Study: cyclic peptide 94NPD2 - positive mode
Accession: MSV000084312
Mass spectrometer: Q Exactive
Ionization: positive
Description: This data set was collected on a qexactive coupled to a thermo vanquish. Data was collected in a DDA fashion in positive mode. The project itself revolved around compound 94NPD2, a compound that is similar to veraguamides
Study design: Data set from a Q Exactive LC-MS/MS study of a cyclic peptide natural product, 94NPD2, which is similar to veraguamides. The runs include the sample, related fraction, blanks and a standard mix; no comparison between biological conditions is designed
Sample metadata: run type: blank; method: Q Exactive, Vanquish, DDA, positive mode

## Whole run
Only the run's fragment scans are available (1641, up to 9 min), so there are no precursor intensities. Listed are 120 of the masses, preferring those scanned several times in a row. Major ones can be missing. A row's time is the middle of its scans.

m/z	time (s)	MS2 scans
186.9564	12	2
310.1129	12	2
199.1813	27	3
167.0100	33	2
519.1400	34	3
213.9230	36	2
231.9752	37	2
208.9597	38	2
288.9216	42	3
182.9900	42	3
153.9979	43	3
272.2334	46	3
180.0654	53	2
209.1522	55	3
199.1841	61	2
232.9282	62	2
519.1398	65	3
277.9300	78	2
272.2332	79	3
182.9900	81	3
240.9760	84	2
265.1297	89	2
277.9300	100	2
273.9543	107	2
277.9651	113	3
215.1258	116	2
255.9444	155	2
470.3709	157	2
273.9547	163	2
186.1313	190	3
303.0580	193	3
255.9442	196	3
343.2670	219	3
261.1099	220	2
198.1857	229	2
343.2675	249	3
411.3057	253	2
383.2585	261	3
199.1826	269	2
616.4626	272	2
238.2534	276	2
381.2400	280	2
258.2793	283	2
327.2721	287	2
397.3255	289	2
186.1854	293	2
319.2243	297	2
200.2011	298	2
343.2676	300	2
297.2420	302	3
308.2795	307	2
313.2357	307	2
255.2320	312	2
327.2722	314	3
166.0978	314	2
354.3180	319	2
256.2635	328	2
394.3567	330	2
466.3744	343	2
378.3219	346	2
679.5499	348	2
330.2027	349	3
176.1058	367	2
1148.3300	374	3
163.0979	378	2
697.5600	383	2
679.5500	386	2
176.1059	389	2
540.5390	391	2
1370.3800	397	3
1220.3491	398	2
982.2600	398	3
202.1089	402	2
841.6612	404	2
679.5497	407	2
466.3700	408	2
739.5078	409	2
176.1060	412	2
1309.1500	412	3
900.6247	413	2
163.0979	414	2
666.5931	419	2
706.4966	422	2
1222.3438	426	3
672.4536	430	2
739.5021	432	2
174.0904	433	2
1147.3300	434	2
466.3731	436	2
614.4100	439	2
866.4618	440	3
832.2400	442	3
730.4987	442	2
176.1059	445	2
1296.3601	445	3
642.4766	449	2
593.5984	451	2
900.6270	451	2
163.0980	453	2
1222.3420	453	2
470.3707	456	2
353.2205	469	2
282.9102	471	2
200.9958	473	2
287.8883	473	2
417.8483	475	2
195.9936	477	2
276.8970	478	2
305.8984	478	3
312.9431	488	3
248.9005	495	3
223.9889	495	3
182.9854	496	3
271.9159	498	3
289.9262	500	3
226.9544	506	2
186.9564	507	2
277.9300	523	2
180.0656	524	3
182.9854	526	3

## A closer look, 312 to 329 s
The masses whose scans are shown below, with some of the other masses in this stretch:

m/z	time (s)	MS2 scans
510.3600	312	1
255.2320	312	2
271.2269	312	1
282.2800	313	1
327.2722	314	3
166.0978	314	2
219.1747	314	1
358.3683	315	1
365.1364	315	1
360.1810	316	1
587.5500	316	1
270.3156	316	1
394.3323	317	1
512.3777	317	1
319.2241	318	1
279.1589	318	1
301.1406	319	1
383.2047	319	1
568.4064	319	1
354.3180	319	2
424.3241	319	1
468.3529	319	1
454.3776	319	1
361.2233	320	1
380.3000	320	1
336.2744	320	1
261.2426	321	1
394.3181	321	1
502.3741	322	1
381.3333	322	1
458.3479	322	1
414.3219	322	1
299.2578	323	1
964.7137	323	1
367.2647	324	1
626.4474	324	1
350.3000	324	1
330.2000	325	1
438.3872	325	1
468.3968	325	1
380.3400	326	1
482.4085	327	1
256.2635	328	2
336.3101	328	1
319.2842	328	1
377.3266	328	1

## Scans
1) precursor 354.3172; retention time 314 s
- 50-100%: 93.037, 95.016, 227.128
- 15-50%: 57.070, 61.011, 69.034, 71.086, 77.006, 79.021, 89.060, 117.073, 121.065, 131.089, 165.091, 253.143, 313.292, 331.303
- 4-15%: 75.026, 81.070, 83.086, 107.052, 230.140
Low-mass fragments fit 89.060 C4H9O2+, 83.086 C6H11+, 71.086 C5H11+, 57.070 C4H9+. No confident formula. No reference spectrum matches.

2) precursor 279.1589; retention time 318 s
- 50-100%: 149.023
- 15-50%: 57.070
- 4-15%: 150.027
[M+H]+ of C16H22O4; a weak lead is Dibutyl phthalate, CCCCOC(=O)c1ccccc1C(=O)OCCCC or something close to it. (p = 0.55). Likely class: Benzene and substituted derivatives.
Annotated peaks:
57.070 C4H9+
149.023 C8H5O3+

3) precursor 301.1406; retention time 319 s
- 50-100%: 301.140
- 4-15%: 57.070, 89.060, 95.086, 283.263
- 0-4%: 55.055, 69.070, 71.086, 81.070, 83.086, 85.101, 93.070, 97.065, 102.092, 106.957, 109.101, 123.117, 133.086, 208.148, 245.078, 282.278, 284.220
Comes out with scan 2, and the two masses fit one molecule, C16H22O4, as [M+H]+ there and [M+Na]+ here. [M+Na]+ of C16H22O4; a weak lead is Dibutyl phthalate, CCCCOC(=O)c1ccccc1C(=O)OCCCC or something close to it. Another ion of the same compound would help confirm this. (p = 0.52).
Annotated peaks:
55.055 C4H7+
57.070 C4H9+
69.070 C5H9+
71.086 C5H11+
81.070 C6H9+
83.086 C6H11+
85.101 C6H13+
93.070 C7H9+
95.086 C7H11+
97.065 C6H9O+
109.101 C8H13+
123.117 C9H15+
245.078 C12H14NaO4+
301.140 precursor

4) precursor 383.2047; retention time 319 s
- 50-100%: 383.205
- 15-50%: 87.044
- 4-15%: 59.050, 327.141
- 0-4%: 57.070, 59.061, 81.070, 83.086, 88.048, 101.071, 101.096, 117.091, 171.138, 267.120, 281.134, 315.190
[M+Na]+ of C18H32O7; best candidate, uncertain: Tributyl citrate, CCCCOC(=O)CC(O)(CC(=O)OCCCC)C(=O)OCCCC. Another ion of the same compound would help confirm this. (p = 0.53).
Annotated peaks:
57.070 C4H9+
59.050 C3H7O+
81.070 C6H9+
83.086 C6H11+
87.044 C4H7O2+
101.096 C6H13O+
117.091 C6H13O2+
171.138 C10H19O2+
267.120 C12H20NaO5+
281.134 C13H22NaO5+
327.141 C14H24NaO7+
383.205 precursor

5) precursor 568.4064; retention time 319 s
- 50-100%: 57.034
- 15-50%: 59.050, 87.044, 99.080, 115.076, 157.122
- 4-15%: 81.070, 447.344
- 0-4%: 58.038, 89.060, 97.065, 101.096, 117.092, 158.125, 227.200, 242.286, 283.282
C28H58NO10+; most likely C28H54O10 as [M+NH4]+. No structure assigned. (p = 0.85).
Annotated peaks:
57.034 C3H5O+
59.050 C3H7O+
81.070 C6H9+
87.044 C4H7O2+
99.080 C6H11O+
115.076 C6H11O2+
157.122 C9H17O2+

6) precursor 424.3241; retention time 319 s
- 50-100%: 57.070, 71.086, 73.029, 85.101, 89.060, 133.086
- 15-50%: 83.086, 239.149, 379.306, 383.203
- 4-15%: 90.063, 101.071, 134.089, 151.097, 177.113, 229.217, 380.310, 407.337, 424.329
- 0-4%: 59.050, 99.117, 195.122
C21H46NO7+; most likely C21H42O7 as [M+NH4]+. No structure assigned. (p = 0.74). Likely class: Carboxylic acids and derivatives. A better scan would help confirm this.
Annotated peaks:
57.070 C4H9+
71.086 C5H11+
73.029 C3H5O2+
83.086 C6H11+
85.101 C6H13+
89.060 C4H9O2+
133.086 C6H13O3+
151.097 C6H15O4+
177.113 C8H17O4+
229.217 C14H29O2+
239.149 C10H23O6+
379.306 C20H43O6+
424.329 precursor
Ranked candidates for C21H42O7 [M+NH4]+:
CCCCCCCCCCOCCOCCOCCOCCOCCOC=O (in silico) 12%
not listed 88%

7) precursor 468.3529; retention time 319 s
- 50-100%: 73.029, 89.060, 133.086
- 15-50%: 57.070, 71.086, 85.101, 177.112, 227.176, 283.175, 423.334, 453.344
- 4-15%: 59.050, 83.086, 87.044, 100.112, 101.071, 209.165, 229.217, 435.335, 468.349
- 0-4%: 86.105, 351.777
C23H50NO8+; most likely C23H46O8 as [M+NH4]+. No structure assigned. (p = 0.80).
Annotated peaks:
57.070 C4H9+
59.050 C3H7O+
71.086 C5H11+
73.029 C3H5O2+
83.086 C6H11+
85.101 C6H13+
87.044 C4H7O2+
89.060 C4H9O2+
133.086 C6H13O3+
177.112 C8H17O4+
229.217 C14H29O2+
283.175 C12H27O7+
423.334 C22H47O7+
468.349 precursor
Ranked candidates for C23H46O8 [M+NH4]+:
CCCCCCCCCCOCCOCCOCCOCCOCCOCCOC=O (in silico) 19%
not listed 81%

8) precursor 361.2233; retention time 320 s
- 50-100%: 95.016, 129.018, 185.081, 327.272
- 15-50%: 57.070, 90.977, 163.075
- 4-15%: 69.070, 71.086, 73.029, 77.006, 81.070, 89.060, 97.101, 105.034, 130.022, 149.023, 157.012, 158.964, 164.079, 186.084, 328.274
Elutes with scan 4, and together they fit one molecule, C18H32O7, as [M+Na]+ there and [M+H]+ here. [M+H]+ of C18H32O7; best candidate, uncertain: Tributyl citrate, CCCCOC(=O)CC(O)(CC(=O)OCCCC)C(=O)OCCCC. (p = 0.57).
Annotated peaks:
57.070 C4H9+
69.070 C5H9+
71.086 C5H11+
73.029 C3H5O2+
81.070 C6H9+
89.060 C4H9O2+
97.101 C7H13+
105.034 C7H5O+
129.018 C5H5O4+
149.023 C8H5O3+
157.012 C6H5O5+
163.075 C10H11O2+
185.081 C9H13O4+
Ranked candidates for C18H32O7 [M+H]+:
Tributyl citrate, CCCCOC(=O)CC(O)(CC(=O)OCCCC)C(=O)OCCCC 57%
tris(2-methylpropyl) 2-hydroxypropane-1,2,3-tricarboxylate, CC(C)COC(=O)CC(O)(CC(=O)OCC(C)C)C(=O)OCC(C)C 6%
not listed 37%

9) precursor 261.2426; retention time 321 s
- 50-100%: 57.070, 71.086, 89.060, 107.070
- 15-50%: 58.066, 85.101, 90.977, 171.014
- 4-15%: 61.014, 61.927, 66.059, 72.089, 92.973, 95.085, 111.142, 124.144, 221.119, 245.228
Likely 2-(2-undecoxyethoxy)ethanol, CCCCCCCCCCCOCCOCCO or a close isomer (C15H32O3, [M+H]+). (p = 0.72). Likely class: Organooxygen compounds.
Annotated peaks:
57.070 C4H9+
71.086 C5H11+
85.101 C6H13+
95.085 C7H11+
107.070 C4H11O3+

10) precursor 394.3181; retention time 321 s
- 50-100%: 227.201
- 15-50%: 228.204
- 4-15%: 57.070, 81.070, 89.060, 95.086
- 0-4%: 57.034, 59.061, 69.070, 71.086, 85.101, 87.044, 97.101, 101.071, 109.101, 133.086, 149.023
Best ion formula, uncertain: C20H44NO6+. A better scan would help confirm this. Some main peaks are unassigned, so the spectrum may be mixed.

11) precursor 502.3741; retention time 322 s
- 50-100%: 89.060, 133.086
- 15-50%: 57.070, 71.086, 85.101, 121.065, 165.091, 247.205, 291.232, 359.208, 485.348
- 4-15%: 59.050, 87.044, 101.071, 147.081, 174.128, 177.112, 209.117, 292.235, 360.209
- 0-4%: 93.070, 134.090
C27H52NO7+; most likely C27H48O7 as [M+NH4]+. No structure assigned. (p = 0.97). Likely class: Benzene and substituted derivatives.
Annotated peaks:
57.070 C4H9+
59.050 C3H7O+
71.086 C5H11+
85.101 C6H13+
87.044 C4H7O2+
121.065 C8H9O+
147.081 C10H11O+
165.091 C10H13O2+
174.128 C12H16N+
209.117 C12H17O3+
247.205 C17H27O+
359.208 C18H31O7+
485.348 C27H49O7+
Ranked candidates for C27H48O7 [M+NH4]+:
CCCCCCC(C)(C)c1ccc(OCCOCCOCCOCCOCCOCCO)cc1 21%
CCCCCCCCCc1ccc(OCCOCCOCCOCCOCCOCCO)cc1 14%
not listed 65%

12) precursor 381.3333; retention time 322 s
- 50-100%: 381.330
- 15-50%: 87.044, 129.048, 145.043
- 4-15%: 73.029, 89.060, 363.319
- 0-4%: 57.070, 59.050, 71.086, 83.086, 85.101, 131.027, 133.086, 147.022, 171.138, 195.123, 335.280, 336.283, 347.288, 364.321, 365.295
Low-mass fragments fit 89.060 C4H9O2+, 87.044 C4H7O2+, 85.101 C6H13+, 73.029 C3H5O2+, 71.086 C5H11+, 59.050 C3H7O+, 57.070 C4H9+. No confident formula. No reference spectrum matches.

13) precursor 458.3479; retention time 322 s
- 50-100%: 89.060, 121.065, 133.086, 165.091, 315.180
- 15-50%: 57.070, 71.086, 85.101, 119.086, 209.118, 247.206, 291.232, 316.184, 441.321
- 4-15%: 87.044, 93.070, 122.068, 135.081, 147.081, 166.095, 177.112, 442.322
C25H48NO6+; most likely C25H44O6 as [M+NH4]+. No structure assigned. (p = 0.98). Likely class: Benzene and substituted derivatives.
Annotated peaks:
57.070 C4H9+
71.086 C5H11+
85.101 C6H13+
87.044 C4H7O2+
93.070 C7H9+
119.086 C9H11+
121.065 C8H9O+
135.081 C9H11O+
147.081 C10H11O+
165.091 C10H13O2+
209.118 C12H17O3+
247.206 C17H27O+
315.180 C16H27O6+
441.321 C25H45O6+
Ranked candidates for C25H44O6 [M+NH4]+:
CCCCCCC(C)(C)c1ccc(OCCOCCOCCOCCOCCO)cc1 28%
CCCCCCCCCc1ccc(OCCOCCOCCOCCOCCO)cc1 14%
not listed 58%

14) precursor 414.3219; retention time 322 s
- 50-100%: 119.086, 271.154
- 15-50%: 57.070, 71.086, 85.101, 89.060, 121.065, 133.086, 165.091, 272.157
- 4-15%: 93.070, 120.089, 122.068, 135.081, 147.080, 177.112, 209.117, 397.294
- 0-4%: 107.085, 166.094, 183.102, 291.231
[M+NH4]+ of C23H40O5; a weak lead is nonoxynol 4, CCCCCCCCCc1ccc(OCCOCCOCCOCCO)cc1 or something close to it. (p = 0.51).
Annotated peaks:
57.070 C4H9+
71.086 C5H11+
85.101 C6H13+
93.070 C7H9+
119.086 C9H11+
121.065 C8H9O+
135.081 C9H11O+
147.080 C10H11O+
165.091 C10H13O2+
209.117 C12H17O3+
271.154 C14H23O5+
397.294 C23H41O5+

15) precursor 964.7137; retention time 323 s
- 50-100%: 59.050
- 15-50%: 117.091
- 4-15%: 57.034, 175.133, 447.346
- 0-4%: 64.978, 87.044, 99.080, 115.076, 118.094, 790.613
[M+NH4]+ of C48H98O17, probably CC(O)COC(C)COC(C)COC(C)COC(C)COC(C)COC(C)COC(C)COC(C)COC(C)COC(C)COC(C)COC(C)COC(C)COC(C)COC(C)CO. (p = 0.74).
Annotated peaks:
57.034 C3H5O+
59.050 C3H7O+
117.091 C6H13O2+
175.133 C9H19O3+
447.346 C28H47O4+
Ranked candidates for C48H98O17 [M+NH4]+:
CC(O)COC(C)COC(C)COC(C)COC(C)COC(C)COC(C)COC(C)COC(C)COC(C)COC(C)COC(C)COC(C)COC(C)COC(C)COC(C)CO 74%
not listed 26%

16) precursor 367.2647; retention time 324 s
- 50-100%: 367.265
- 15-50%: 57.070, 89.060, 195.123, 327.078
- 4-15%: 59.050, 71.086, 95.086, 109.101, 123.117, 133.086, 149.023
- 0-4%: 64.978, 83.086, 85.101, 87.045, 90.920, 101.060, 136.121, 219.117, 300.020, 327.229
Low-mass fragments fit 89.060 C4H9O2+, 87.045 C4H7O2+, 85.101 C6H13+, 83.086 C6H11+, 71.086 C5H11+, 59.050 C3H7O+, 57.070 C4H9+. No confident formula. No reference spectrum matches.

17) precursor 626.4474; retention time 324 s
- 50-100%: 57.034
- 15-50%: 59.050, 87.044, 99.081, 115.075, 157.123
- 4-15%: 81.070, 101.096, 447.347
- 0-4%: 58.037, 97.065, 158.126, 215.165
C31H64NO11+; most likely C31H60O11 as [M+NH4]+. No structure assigned. (p = 0.87).
Annotated peaks:
57.034 C3H5O+
59.050 C3H7O+
81.070 C6H9+
87.044 C4H7O2+
99.081 C6H11O+
101.096 C6H13O+
115.075 C6H11O2+
157.123 C9H17O2+
447.347 C28H47O4+

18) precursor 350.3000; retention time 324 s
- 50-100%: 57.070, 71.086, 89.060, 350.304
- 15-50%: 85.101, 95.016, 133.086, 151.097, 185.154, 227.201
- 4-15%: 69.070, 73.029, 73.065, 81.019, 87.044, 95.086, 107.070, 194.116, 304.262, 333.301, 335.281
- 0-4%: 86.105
Low-mass fragments fit 89.060 C4H9O2+, 87.044 C4H7O2+, 85.101 C6H13+, 73.029 C3H5O2+, 71.086 C5H11+, 69.070 C5H9+, 57.070 C4H9+. No confident formula. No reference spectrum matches.

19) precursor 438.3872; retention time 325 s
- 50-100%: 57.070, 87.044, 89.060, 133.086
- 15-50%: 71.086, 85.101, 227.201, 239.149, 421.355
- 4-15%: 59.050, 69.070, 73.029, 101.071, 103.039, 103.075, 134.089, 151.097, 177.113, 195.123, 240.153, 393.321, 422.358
Low-mass fragments fit 101.071 C4H9N2O+, 89.060 C4H9O2+, 87.044 C4H7O2+, 85.101 C6H13+, 73.029 C3H5O2+, 71.086 C5H11+, 59.050 C3H7O+, 57.070 C4H9+. No confident formula. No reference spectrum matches.

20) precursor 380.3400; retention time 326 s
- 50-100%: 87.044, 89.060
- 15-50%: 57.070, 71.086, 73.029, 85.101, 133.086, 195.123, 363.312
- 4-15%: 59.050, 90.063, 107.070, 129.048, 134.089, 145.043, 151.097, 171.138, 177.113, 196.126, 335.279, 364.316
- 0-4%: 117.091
Neutral losses: NH3 to 363.312. Low-mass fragments fit 89.060 C4H9O2+, 87.044 C4H7O2+, 85.101 C6H13+, 73.029 C3H5O2+, 71.086 C5H11+, 59.050 C3H7O+, 57.070 C4H9+. No confident formula. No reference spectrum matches.

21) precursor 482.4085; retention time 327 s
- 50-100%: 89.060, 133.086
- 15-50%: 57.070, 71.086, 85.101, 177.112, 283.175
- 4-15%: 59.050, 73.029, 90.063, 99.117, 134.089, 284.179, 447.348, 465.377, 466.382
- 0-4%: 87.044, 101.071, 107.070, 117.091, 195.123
C25H56NO7+; most likely C25H52O7 as [M+NH4]+. No structure assigned. (p = 0.85).
Annotated peaks:
57.070 C4H9+
59.050 C3H7O+
71.086 C5H11+
73.029 C3H5O2+
85.101 C6H13+
99.117 C7H15+
283.175 C12H27O7+
465.377 C25H53O7+
Ranked candidates for C25H52O7 [M+NH4]+:
CCCCCCCCCCCCCOCCOCCOCCOCCOCCOCCO 28%
CCCCCCCCCCCC(C)OCCOCCOCCOCCOCCOCCO (in silico) 6%
not listed 66%

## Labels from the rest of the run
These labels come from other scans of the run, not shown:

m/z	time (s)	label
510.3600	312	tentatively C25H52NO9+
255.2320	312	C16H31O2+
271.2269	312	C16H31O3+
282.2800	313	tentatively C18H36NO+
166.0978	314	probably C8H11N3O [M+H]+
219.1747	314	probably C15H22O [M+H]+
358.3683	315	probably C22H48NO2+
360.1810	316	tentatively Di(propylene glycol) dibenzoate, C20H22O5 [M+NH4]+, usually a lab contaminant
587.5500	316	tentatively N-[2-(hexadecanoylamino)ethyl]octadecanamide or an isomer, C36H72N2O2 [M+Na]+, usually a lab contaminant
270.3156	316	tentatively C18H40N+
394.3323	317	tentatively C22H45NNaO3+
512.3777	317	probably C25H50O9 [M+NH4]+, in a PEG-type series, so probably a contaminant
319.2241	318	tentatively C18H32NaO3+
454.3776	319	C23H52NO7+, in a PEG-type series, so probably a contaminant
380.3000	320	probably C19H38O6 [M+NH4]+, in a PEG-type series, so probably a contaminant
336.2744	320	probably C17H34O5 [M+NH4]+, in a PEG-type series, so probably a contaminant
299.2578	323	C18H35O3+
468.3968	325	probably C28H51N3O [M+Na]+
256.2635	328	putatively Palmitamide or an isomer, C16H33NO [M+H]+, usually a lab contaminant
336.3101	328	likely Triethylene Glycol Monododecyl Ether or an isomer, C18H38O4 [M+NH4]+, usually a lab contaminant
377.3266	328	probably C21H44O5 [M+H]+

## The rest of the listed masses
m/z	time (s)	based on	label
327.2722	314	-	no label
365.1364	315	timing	probably [M+Na]+ of the molecule that gives 360.1810 (tentatively Di(propylene glycol) dibenzoate), usually a lab contaminant
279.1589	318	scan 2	tentatively Dibutyl phthalate or an isomer, C16H22O4 [M+H]+, usually a lab contaminant
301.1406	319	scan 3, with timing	probably [M+Na]+ of the molecule that gives 279.1589 (tentatively Dibutyl phthalate or an isomer), usually a lab contaminant
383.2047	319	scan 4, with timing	probably [M+Na]+ of the molecule that gives 361.2233 (tentatively Tributyl citrate), usually a lab contaminant
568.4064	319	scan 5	probably C28H54O10 [M+NH4]+
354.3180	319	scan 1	no label
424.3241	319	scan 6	probably C21H42O7 [M+NH4]+, in a PEG-type series, so probably a contaminant
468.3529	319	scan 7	probably C23H46O8 [M+NH4]+, in a PEG-type series, so probably a contaminant
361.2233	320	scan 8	tentatively Tributyl citrate, C18H32O7 [M+H]+, usually a lab contaminant
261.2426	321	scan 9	likely 2-(2-undecoxyethoxy)ethanol or an isomer, C15H32O3 [M+H]+, usually a lab contaminant
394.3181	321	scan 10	tentatively C20H44NO6+ (the spectrum may be mixed)
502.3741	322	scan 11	probably C27H48O7 [M+NH4]+
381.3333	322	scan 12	no label
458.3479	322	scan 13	probably C25H44O6 [M+NH4]+
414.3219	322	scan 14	tentatively nonoxynol 4 or an isomer, C23H40O5 [M+NH4]+, usually a lab contaminant
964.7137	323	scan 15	likely CC(O)COC(C)COC(C)COC(C)COC(C)COC(C)COC(C)COC(C)COC(C)COC(C)COC(C)COC(C)COC(C)COC(C)COC(C)COC(C)CO, C48H98O17 [M+NH4]+, usually a lab contaminant
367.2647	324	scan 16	no label
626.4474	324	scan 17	probably C31H60O11 [M+NH4]+
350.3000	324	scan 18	no label
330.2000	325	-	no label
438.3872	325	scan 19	no label
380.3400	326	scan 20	no label
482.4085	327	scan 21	probably C25H52O7 [M+NH4]+
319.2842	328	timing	probably [M+H]+ of the molecule that gives 336.3101 (likely Triethylene Glycol Monododecyl Ether or an isomer), usually a lab contaminant

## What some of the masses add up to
- At 316 s, 2 masses probably come from one molecule, tentatively Di(propylene glycol) dibenzoate (C20H22O5), usually a lab contaminant: 360.1810 [M+NH4]+ and 365.1364 [M+Na]+.
- At 318 s, 2 masses probably come from one molecule, tentatively Dibutyl phthalate or an isomer (C16H22O4), usually a lab contaminant: 279.1589 [M+H]+ and 301.1406 [M+Na]+.
- At 320 s, 2 masses probably come from one molecule, tentatively Tributyl citrate (C18H32O7), usually a lab contaminant: 361.2233 [M+H]+ and 383.2047 [M+Na]+.
- At 328 s, 2 masses probably come from one molecule, likely Triethylene Glycol Monododecyl Ether or an isomer (C18H38O4), usually a lab contaminant: 336.3101 [M+NH4]+ and 319.2842 [M+H]+.